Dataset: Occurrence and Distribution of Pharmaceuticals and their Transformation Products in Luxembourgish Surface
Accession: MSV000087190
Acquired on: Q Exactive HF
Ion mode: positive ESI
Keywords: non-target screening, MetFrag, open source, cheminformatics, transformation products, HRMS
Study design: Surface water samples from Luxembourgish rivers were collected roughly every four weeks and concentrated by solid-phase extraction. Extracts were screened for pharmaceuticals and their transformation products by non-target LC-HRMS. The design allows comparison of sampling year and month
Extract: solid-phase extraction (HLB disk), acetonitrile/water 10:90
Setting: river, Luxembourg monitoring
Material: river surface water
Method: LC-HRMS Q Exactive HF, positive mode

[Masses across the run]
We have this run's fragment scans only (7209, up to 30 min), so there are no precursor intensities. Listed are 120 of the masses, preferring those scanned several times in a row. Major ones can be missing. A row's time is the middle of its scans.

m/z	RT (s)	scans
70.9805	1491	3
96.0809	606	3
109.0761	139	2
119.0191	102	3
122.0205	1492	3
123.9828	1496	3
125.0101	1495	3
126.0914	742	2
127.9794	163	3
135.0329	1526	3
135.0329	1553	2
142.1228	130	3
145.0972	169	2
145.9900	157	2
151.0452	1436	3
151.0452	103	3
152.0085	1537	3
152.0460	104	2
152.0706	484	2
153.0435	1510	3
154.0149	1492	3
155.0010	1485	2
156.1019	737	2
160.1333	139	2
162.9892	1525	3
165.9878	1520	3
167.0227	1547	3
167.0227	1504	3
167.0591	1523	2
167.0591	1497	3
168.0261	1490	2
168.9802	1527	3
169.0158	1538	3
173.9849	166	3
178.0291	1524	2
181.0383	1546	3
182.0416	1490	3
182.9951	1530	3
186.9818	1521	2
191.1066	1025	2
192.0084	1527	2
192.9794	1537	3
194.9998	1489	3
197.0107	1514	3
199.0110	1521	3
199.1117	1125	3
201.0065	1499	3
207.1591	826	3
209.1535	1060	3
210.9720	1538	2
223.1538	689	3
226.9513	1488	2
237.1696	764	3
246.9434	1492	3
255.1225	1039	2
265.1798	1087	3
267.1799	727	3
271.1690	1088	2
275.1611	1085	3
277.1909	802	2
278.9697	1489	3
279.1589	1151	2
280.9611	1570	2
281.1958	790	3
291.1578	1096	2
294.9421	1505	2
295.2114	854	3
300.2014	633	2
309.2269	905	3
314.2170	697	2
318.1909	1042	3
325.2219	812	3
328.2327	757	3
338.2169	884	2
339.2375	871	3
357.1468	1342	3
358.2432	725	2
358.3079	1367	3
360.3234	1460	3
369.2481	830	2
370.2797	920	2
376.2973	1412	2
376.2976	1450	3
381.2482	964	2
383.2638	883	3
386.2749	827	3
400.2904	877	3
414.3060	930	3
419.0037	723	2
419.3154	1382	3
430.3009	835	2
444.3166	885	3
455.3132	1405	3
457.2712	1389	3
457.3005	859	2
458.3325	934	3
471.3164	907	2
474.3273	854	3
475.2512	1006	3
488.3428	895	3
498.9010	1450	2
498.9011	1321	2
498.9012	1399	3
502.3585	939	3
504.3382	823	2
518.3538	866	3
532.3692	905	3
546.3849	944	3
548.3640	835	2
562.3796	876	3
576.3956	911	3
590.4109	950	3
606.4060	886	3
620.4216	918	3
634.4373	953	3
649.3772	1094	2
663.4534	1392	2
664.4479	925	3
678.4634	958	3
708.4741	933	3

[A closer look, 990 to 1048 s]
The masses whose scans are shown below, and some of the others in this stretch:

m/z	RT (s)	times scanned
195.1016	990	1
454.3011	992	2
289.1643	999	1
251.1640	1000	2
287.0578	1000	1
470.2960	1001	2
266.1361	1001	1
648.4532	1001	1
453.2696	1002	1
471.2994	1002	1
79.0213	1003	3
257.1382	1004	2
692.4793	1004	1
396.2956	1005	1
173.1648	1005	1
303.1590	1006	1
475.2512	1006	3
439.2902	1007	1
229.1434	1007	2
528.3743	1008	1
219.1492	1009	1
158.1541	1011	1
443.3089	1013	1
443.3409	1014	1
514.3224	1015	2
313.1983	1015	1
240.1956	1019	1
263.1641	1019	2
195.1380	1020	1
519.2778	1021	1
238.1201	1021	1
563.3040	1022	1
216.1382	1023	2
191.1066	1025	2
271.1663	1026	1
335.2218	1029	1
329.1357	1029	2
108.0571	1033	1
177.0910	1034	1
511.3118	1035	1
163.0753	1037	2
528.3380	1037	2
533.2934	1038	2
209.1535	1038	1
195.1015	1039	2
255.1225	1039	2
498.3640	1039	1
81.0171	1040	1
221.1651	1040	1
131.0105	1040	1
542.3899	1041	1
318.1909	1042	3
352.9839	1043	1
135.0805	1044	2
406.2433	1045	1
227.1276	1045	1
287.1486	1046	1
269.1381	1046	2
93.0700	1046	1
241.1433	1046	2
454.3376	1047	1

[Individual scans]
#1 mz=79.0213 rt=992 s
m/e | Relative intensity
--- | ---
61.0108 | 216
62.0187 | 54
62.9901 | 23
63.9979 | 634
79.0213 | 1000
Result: Best structure, with high confidence: Dimethyl sulfoxide, C[S+](C)[O-] (C2H6OS, [M+H]+).
Peak assignments: 79.0213 C2H7OS+ precursor; 61.0108 C2H5S+
Candidates for C2H6OS [M+H]+, with the chance of each: Dimethyl sulfoxide, C[S+](C)[O-]: 0.90; something else: 0.10

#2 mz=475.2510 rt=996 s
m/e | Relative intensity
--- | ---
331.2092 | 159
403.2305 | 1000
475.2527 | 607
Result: C21H40NaO10+; most likely C21H40O10 as [M+Na]+. No structure assigned.
Peak assignments: 475.2527 C21H40NaO10+ precursor; 403.2305 C18H36NaO8+; 331.2092 C15H32NaO6+

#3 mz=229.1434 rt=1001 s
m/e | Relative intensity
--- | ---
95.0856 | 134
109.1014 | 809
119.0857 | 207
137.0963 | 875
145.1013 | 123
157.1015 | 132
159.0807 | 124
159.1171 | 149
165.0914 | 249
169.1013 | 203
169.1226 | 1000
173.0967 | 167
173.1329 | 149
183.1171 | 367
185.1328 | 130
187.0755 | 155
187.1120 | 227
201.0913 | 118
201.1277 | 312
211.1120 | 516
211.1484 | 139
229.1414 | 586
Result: C12H21O4+; most likely C12H20O4 as [M+H]+. No structure assigned.
Peak assignments: 229.1414 C12H21O4+ precursor; 169.1226 C10H17O2+; 165.0914 C10H13O2+; 159.0807 C11H11O+; 157.1015 C12H13+; 145.1013 C11H13+; 137.0963 C9H13O+; 119.0857 C9H11+; 109.1014 C8H13+; 95.0856 C7H11+
Candidates for C12H20O4 [M+H]+, with the chance of each: COC(=O)C1CCC(C)(C(=O)OC)C1(C)C: 0.07; 1,10-dimethyl ester-2-decenedioic acid, COC(=O)C=CCCCCCCC(=O)OC: 0.05; something else: 0.88

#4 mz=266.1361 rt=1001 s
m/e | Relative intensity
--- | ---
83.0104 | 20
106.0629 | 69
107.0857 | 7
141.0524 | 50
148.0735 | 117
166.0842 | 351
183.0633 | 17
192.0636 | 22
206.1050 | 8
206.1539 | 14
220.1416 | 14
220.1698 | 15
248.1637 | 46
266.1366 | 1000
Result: [M+Na]+ of C12H21NO4; a weak lead is Icaridin acid, CCC(C)OC(=O)N1CCCCC1CC(=O)O or something close to it.
Peak assignments: 266.1366 C12H21NNaO4+ precursor; 192.0636 C8H11NNaO3+; 183.0633 C7H12NaO4+; 166.0842 C7H13NNaO2+; 148.0735 C7H11NNaO+; 141.0524 C5H10NaO3+; 106.0629 C5H9NNa+; 83.0104 C2H4NaO2+

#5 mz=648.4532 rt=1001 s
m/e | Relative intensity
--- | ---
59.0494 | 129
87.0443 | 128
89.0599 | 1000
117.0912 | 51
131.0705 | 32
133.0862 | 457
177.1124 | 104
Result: C30H66NO13+; most likely C30H62O13 as [M+NH4]+. No structure assigned. Class: Organooxygen compounds.
Peak assignments: 177.1124 C8H17O4+; 133.0862 C6H13O3+; 117.0912 C6H13O2+; 89.0599 C4H9O2+; 87.0443 C4H7O2+; 59.0494 C3H7O+
Candidates for C30H62O13 [M+NH4]+, with the chance of each: CC(CO)OCC(C)OCC(C)OCC(C)OCC(C)OCC(C)OCCOCCOCCOCCOCCOCCO (in silico): 0.10; CCCCCCOCCOCCOCCOCCOCCOCCOCCOCCOCCOCCOCCOCCO: 0.03; something else: 0.87

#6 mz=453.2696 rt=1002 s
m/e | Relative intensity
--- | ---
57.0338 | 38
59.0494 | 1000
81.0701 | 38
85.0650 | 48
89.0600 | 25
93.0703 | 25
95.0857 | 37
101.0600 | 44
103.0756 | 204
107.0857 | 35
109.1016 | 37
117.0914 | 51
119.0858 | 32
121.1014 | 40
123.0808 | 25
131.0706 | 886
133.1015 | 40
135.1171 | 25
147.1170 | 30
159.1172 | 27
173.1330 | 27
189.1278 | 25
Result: Elutes with scan 2, and together they fit one molecule, C21H40O10, as [M+Na]+ there and [M+H]+ here. So this ion is probably C21H41O10+.
Peak assignments: 131.0706 C6H11O3+; 121.1014 C9H13+; 117.0914 C6H13O2+; 103.0756 C5H11O2+; 101.0600 C5H9O2+; 85.0650 C5H9O+; 59.0494 C3H7O+

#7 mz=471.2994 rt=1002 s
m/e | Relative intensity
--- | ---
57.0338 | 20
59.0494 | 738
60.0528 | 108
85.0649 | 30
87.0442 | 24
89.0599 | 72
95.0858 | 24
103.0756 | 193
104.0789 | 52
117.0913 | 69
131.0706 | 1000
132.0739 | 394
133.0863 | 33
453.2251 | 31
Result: C21H44NO10+; most likely C21H40O10 as [M+NH4]+. No structure assigned. What was isolated is the M+1 isotope of that ion.

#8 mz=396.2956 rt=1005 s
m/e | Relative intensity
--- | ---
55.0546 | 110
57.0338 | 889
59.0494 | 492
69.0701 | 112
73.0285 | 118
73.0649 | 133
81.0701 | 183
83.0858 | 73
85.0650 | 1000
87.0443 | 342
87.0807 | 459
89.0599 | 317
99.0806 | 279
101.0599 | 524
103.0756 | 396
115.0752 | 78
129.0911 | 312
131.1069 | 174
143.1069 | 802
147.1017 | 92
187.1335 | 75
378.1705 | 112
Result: C19H42NO7+; most likely C19H38O7 as [M+NH4]+. No structure assigned.
Peak assignments: 187.1335 C10H19O3+; 147.1017 C7H15O3+; 143.1069 C8H15O2+; 131.1069 C7H15O2+; 129.0911 C7H13O2+; 115.0752 C6H11O2+; 103.0756 C5H11O2+; 101.0599 C5H9O2+; 99.0806 C6H11O+; 89.0599 C4H9O2+; 87.0807 C5H11O+; 87.0443 C4H7O2+; 85.0650 C5H9O+; 83.0858 C6H11+; 81.0701 C6H9+; 73.0649 C4H9O+; 73.0285 C3H5O2+; 69.0701 C5H9+; 59.0494 C3H7O+; 57.0338 C3H5O+; 55.0546 C4H7+

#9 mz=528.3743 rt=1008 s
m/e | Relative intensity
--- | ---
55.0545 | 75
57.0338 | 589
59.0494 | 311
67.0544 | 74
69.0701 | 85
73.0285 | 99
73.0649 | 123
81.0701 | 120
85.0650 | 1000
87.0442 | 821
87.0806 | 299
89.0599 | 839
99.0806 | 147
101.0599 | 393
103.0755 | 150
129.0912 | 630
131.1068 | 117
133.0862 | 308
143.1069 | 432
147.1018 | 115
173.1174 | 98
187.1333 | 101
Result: C25H54NO10+; most likely C25H50O10 as [M+NH4]+. No structure assigned. Class: Organooxygen compounds.
Peak assignments: 187.1333 C10H19O3+; 173.1174 C9H17O3+; 147.1018 C7H15O3+; 143.1069 C8H15O2+; 133.0862 C6H13O3+; 131.1068 C7H15O2+; 129.0912 C7H13O2+; 103.0755 C5H11O2+; 101.0599 C5H9O2+; 99.0806 C6H11O+; 89.0599 C4H9O2+; 87.0806 C5H11O+; 87.0442 C4H7O2+; 85.0650 C5H9O+; 81.0701 C6H9+; 73.0649 C4H9O+; 73.0285 C3H5O2+; 69.0701 C5H9+; 67.0544 C5H7+; 59.0494 C3H7O+; 57.0338 C3H5O+; 55.0545 C4H7+
Candidates for C25H50O10 [M+NH4]+, with the chance of each: C=CCOCCOCCOCCOCCOCCOCCOCCOCCOCCOCCCC: 0.21; something else: 0.79

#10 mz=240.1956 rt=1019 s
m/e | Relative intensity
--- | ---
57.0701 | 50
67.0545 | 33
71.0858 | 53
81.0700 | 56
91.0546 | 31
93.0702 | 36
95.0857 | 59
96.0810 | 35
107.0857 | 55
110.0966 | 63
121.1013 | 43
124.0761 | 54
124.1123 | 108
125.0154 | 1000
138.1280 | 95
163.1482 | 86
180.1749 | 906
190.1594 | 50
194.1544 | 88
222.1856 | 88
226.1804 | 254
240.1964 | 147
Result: Ion formula C14H26NO2+; adduct and structure open.
Peak assignments: 240.1964 C14H26NO2+ precursor; 226.1804 C13H24NO2+; 222.1856 C14H24NO+; 194.1544 C12H20NO+; 190.1594 C13H20N+; 180.1749 C12H22N+; 163.1482 C12H19+; 138.1280 C9H16N+; 124.1123 C8H14N+; 124.0761 C7H10NO+; 121.1013 C9H13+; 110.0966 C7H12N+; 107.0857 C8H11+; 95.0857 C7H11+; 81.0700 C6H9+; 71.0858 C5H11+; 57.0701 C4H9+

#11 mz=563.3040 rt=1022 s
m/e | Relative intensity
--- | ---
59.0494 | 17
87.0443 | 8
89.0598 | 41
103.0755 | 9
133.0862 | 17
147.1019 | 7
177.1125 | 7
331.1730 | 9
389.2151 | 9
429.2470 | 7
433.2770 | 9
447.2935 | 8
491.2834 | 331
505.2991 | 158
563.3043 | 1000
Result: C25H48NaO12+; most likely C25H48O12 as [M+Na]+. No structure assigned.
Peak assignments: 563.3043 C25H48NaO12+ precursor; 491.2834 C22H44NaO10+; 133.0862 C6H13O3+; 89.0598 C4H9O2+; 59.0494 C3H7O+
Candidates for C25H48O12 [M+Na]+, with the chance of each: CCCCCC(=O)OCCOCCOCCOCCOCCOCCOCCOCCOCCC(=O)O: 0.21; something else: 0.79

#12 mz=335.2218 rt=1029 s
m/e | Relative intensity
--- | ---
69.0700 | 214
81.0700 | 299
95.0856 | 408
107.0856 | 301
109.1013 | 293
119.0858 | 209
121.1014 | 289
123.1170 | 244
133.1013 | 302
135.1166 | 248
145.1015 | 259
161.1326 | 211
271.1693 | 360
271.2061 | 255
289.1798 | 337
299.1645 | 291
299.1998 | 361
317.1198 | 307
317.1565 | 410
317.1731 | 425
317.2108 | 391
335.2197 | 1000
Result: Ion formula C20H31O4+; adduct and structure open.
Peak assignments: 335.2197 C20H31O4+ precursor; 317.2108 C20H29O3+; 299.1998 C20H27O2+; 289.1798 C18H25O3+; 271.2061 C19H27O+; 271.1693 C18H23O2+; 161.1326 C12H17+; 145.1015 C11H13+; 135.1166 C10H15+; 133.1013 C10H13+; 123.1170 C9H15+; 121.1014 C9H13+; 119.0858 C9H11+; 109.1013 C8H13+; 107.0856 C8H11+; 95.0856 C7H11+; 81.0700 C6H9+; 69.0700 C5H9+

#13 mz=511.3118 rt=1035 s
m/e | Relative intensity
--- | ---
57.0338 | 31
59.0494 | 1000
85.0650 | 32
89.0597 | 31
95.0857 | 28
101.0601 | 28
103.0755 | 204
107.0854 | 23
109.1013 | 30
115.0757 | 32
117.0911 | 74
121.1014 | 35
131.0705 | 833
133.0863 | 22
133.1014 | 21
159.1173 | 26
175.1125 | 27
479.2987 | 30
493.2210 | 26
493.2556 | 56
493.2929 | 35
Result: C24H47O11+; most likely C24H46O11 as [M+H]+. No structure assigned.
Peak assignments: 131.0705 C6H11O3+; 117.0911 C6H13O2+; 103.0755 C5H11O2+; 59.0494 C3H7O+

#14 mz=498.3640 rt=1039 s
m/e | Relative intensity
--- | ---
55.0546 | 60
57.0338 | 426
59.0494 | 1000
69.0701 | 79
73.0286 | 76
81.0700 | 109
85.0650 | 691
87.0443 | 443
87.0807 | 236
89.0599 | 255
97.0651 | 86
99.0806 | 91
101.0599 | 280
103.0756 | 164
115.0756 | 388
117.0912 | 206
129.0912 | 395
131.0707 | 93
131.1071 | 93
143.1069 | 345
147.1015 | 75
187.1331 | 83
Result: C24H52NO9+; most likely C24H48O9 as [M+NH4]+. No structure assigned.
Peak assignments: 187.1331 C10H19O3+; 147.1015 C7H15O3+; 143.1069 C8H15O2+; 131.1071 C7H15O2+; 131.0707 C6H11O3+; 129.0912 C7H13O2+; 117.0912 C6H13O2+; 115.0756 C6H11O2+; 103.0756 C5H11O2+; 101.0599 C5H9O2+; 99.0806 C6H11O+; 97.0651 C6H9O+; 89.0599 C4H9O2+; 87.0807 C5H11O+; 87.0443 C4H7O2+; 85.0650 C5H9O+; 81.0700 C6H9+; 73.0286 C3H5O2+; 69.0701 C5H9+; 59.0494 C3H7O+; 57.0338 C3H5O+; 55.0546 C4H7+

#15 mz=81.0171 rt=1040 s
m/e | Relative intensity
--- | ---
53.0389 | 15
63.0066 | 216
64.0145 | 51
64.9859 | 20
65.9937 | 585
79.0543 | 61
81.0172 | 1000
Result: Neutral losses: H2O to 63.0066.

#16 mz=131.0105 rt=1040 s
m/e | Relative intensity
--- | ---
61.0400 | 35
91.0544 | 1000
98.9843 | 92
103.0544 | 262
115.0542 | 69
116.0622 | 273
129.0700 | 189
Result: Reads as inorganic or metal-containing ion. A better scan would help confirm this.

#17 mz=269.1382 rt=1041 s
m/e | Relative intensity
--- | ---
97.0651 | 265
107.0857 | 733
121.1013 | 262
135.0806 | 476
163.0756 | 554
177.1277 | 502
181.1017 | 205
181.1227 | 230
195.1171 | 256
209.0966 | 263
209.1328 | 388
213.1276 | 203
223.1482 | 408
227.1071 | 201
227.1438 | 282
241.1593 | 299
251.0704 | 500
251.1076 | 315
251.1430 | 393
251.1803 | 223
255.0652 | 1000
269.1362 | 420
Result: Best ion formula, uncertain: C14H21O5+. A better scan would help confirm this.

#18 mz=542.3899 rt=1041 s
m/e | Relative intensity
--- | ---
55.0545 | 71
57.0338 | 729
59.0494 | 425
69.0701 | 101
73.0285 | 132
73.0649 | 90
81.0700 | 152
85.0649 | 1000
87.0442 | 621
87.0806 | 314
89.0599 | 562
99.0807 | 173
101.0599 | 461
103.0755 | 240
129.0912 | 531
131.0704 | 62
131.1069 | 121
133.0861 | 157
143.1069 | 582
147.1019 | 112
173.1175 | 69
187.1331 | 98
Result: C26H56NO10+; most likely C26H52O10 as [M+NH4]+. No structure assigned.
Peak assignments: 187.1331 C10H19O3+; 173.1175 C9H17O3+; 147.1019 C7H15O3+; 143.1069 C8H15O2+; 133.0861 C6H13O3+; 131.1069 C7H15O2+; 131.0704 C6H11O3+; 129.0912 C7H13O2+; 103.0755 C5H11O2+; 101.0599 C5H9O2+; 99.0807 C6H11O+; 89.0599 C4H9O2+; 87.0806 C5H11O+; 87.0442 C4H7O2+; 85.0649 C5H9O+; 81.0700 C6H9+; 73.0649 C4H9O+; 73.0285 C3H5O2+; 69.0701 C5H9+; 59.0494 C3H7O+; 57.0338 C3H5O+; 55.0545 C4H7+

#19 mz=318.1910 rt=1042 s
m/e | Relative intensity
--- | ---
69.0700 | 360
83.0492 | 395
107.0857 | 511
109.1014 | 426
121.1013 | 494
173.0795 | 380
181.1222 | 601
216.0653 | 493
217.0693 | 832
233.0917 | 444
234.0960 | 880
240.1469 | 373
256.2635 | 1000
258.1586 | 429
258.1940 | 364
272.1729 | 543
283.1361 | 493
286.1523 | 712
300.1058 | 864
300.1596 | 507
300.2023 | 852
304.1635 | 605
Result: Fragments with one fitting formula: 121.1013 C9H13+, 109.1014 C8H13+, 107.0857 C8H11+, 83.0492 C5H7O+, 69.0700 C5H9+.

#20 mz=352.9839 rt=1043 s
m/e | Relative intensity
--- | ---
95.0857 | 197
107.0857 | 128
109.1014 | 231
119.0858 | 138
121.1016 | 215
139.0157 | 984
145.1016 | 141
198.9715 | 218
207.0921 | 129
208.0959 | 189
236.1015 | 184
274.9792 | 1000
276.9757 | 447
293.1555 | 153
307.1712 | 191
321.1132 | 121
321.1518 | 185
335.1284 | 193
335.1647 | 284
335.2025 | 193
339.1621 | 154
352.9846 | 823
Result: Reads as inorganic or metal-containing ion. A better scan would help confirm this.

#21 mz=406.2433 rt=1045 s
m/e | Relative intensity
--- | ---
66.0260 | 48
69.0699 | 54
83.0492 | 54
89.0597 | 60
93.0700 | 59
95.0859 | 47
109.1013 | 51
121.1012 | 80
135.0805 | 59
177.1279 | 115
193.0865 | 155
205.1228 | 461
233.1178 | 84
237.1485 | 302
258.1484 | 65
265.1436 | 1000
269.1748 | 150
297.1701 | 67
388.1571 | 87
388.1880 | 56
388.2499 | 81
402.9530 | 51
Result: C19H36NO8+; most likely C19H32O8 as [M+NH4]+. No structure assigned.

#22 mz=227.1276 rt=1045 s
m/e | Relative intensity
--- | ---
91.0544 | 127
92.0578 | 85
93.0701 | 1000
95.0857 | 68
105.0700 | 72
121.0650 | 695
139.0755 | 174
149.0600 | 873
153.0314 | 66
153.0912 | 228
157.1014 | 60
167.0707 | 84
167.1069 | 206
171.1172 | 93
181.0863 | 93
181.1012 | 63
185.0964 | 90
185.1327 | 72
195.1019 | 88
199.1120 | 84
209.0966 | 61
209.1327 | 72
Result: C12H19O4+; most likely C12H18O4 as [M+H]+. No structure assigned.
Peak assignments: 195.1019 C11H15O3+; 181.0863 C10H13O3+; 167.1069 C10H15O2+; 167.0707 C9H11O3+; 153.0912 C9H13O2+; 149.0600 C9H9O2+; 139.0755 C8H11O2+; 121.0650 C8H9O+; 105.0700 C8H9+; 95.0857 C7H11+; 93.0701 C7H9+; 91.0544 C7H7+

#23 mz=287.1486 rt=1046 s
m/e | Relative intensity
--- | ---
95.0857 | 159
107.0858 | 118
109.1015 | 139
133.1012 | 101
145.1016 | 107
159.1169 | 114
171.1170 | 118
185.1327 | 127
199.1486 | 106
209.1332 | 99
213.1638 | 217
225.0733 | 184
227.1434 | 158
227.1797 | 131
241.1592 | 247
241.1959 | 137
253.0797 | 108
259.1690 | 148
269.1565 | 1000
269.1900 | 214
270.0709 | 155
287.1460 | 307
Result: Best ion formula, uncertain: C14H23O6+. This ion alone may not settle the call.

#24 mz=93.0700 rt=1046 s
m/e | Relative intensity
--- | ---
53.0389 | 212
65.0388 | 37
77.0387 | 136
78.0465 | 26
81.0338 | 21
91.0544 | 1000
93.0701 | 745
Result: Ion formula C7H9+; adduct and structure open.

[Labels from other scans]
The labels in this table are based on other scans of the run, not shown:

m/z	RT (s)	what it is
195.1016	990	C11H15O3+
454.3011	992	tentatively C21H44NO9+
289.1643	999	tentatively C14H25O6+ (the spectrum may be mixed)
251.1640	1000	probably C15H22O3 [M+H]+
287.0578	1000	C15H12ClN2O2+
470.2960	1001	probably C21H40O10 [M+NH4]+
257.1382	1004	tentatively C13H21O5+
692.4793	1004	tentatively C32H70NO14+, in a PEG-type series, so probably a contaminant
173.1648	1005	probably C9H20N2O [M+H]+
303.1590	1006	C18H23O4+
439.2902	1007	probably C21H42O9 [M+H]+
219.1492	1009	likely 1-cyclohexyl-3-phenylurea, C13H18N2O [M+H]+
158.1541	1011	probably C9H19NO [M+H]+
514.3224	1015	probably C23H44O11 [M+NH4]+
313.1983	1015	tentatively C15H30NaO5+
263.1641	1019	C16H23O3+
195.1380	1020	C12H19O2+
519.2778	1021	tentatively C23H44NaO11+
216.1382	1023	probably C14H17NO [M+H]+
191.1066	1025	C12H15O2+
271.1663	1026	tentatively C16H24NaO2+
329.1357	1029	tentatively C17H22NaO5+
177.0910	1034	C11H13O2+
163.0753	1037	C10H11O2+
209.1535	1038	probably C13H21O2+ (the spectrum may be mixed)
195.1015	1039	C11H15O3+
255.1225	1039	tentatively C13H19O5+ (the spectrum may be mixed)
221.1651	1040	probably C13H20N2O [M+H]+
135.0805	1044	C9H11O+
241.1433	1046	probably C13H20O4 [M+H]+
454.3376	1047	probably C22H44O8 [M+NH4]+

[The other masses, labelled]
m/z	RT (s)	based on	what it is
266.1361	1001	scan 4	tentatively Icaridin acid or an isomer, C12H21NO4 [M+Na]+
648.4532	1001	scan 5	probably C30H62O13 [M+NH4]+, in a PEG-type series, so probably a contaminant
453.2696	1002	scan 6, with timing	probably [M+H]+ of the molecule that gives 475.2512 (C21H40O10)
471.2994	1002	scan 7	perhaps an isotope peak of C21H44NO10+
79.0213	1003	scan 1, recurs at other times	Dimethyl sulfoxide, C2H6OS [M+H]+, usually a lab contaminant (perhaps background, or a peak's tail)
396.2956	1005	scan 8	probably C19H38O7 [M+NH4]+
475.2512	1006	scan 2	probably C21H40O10 [M+Na]+
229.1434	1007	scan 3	probably C12H20O4 [M+H]+
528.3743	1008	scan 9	probably C25H50O10 [M+NH4]+
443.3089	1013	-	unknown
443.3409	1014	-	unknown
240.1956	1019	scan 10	C14H26NO2+
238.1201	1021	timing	probably [M+Na]+ of the molecule that gives 216.1382 (C14H17NO)
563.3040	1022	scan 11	probably C25H48O12 [M+Na]+
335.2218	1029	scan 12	C20H31O4+
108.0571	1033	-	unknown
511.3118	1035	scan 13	probably C24H46O11 [M+H]+
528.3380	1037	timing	probably [M+NH4]+ of the molecule that gives 511.3118 (C24H46O11)
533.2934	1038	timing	probably [M+Na]+ of the molecule that gives 511.3118 (C24H46O11)
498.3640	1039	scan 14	probably C24H48O9 [M+NH4]+
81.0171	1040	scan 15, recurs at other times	unknown (perhaps background, or a peak's tail)
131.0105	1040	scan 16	probably an inorganic or metal-containing ion
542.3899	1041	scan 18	probably C26H52O10 [M+NH4]+
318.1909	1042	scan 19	unknown
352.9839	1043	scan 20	probably an inorganic or metal-containing ion
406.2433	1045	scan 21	probably C19H32O8 [M+NH4]+
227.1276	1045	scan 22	probably C12H18O4 [M+H]+
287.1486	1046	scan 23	tentatively C14H23O6+
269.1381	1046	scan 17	tentatively C14H21O5+
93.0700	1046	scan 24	probably C7H9+

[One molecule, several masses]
- At 1006 s, 2 masses probably come from one molecule, C21H40O10: 475.2512 [M+Na]+ and 453.2696 [M+H]+.
- At 1023 s, 2 masses probably come from one molecule, C14H17NO: 216.1382 [M+H]+ and 238.1201 [M+Na]+.
- At 1035 s, 3 masses probably come from one molecule, C24H46O11: 511.3118 [M+H]+, 533.2934 [M+Na]+ and 528.3380 [M+NH4]+.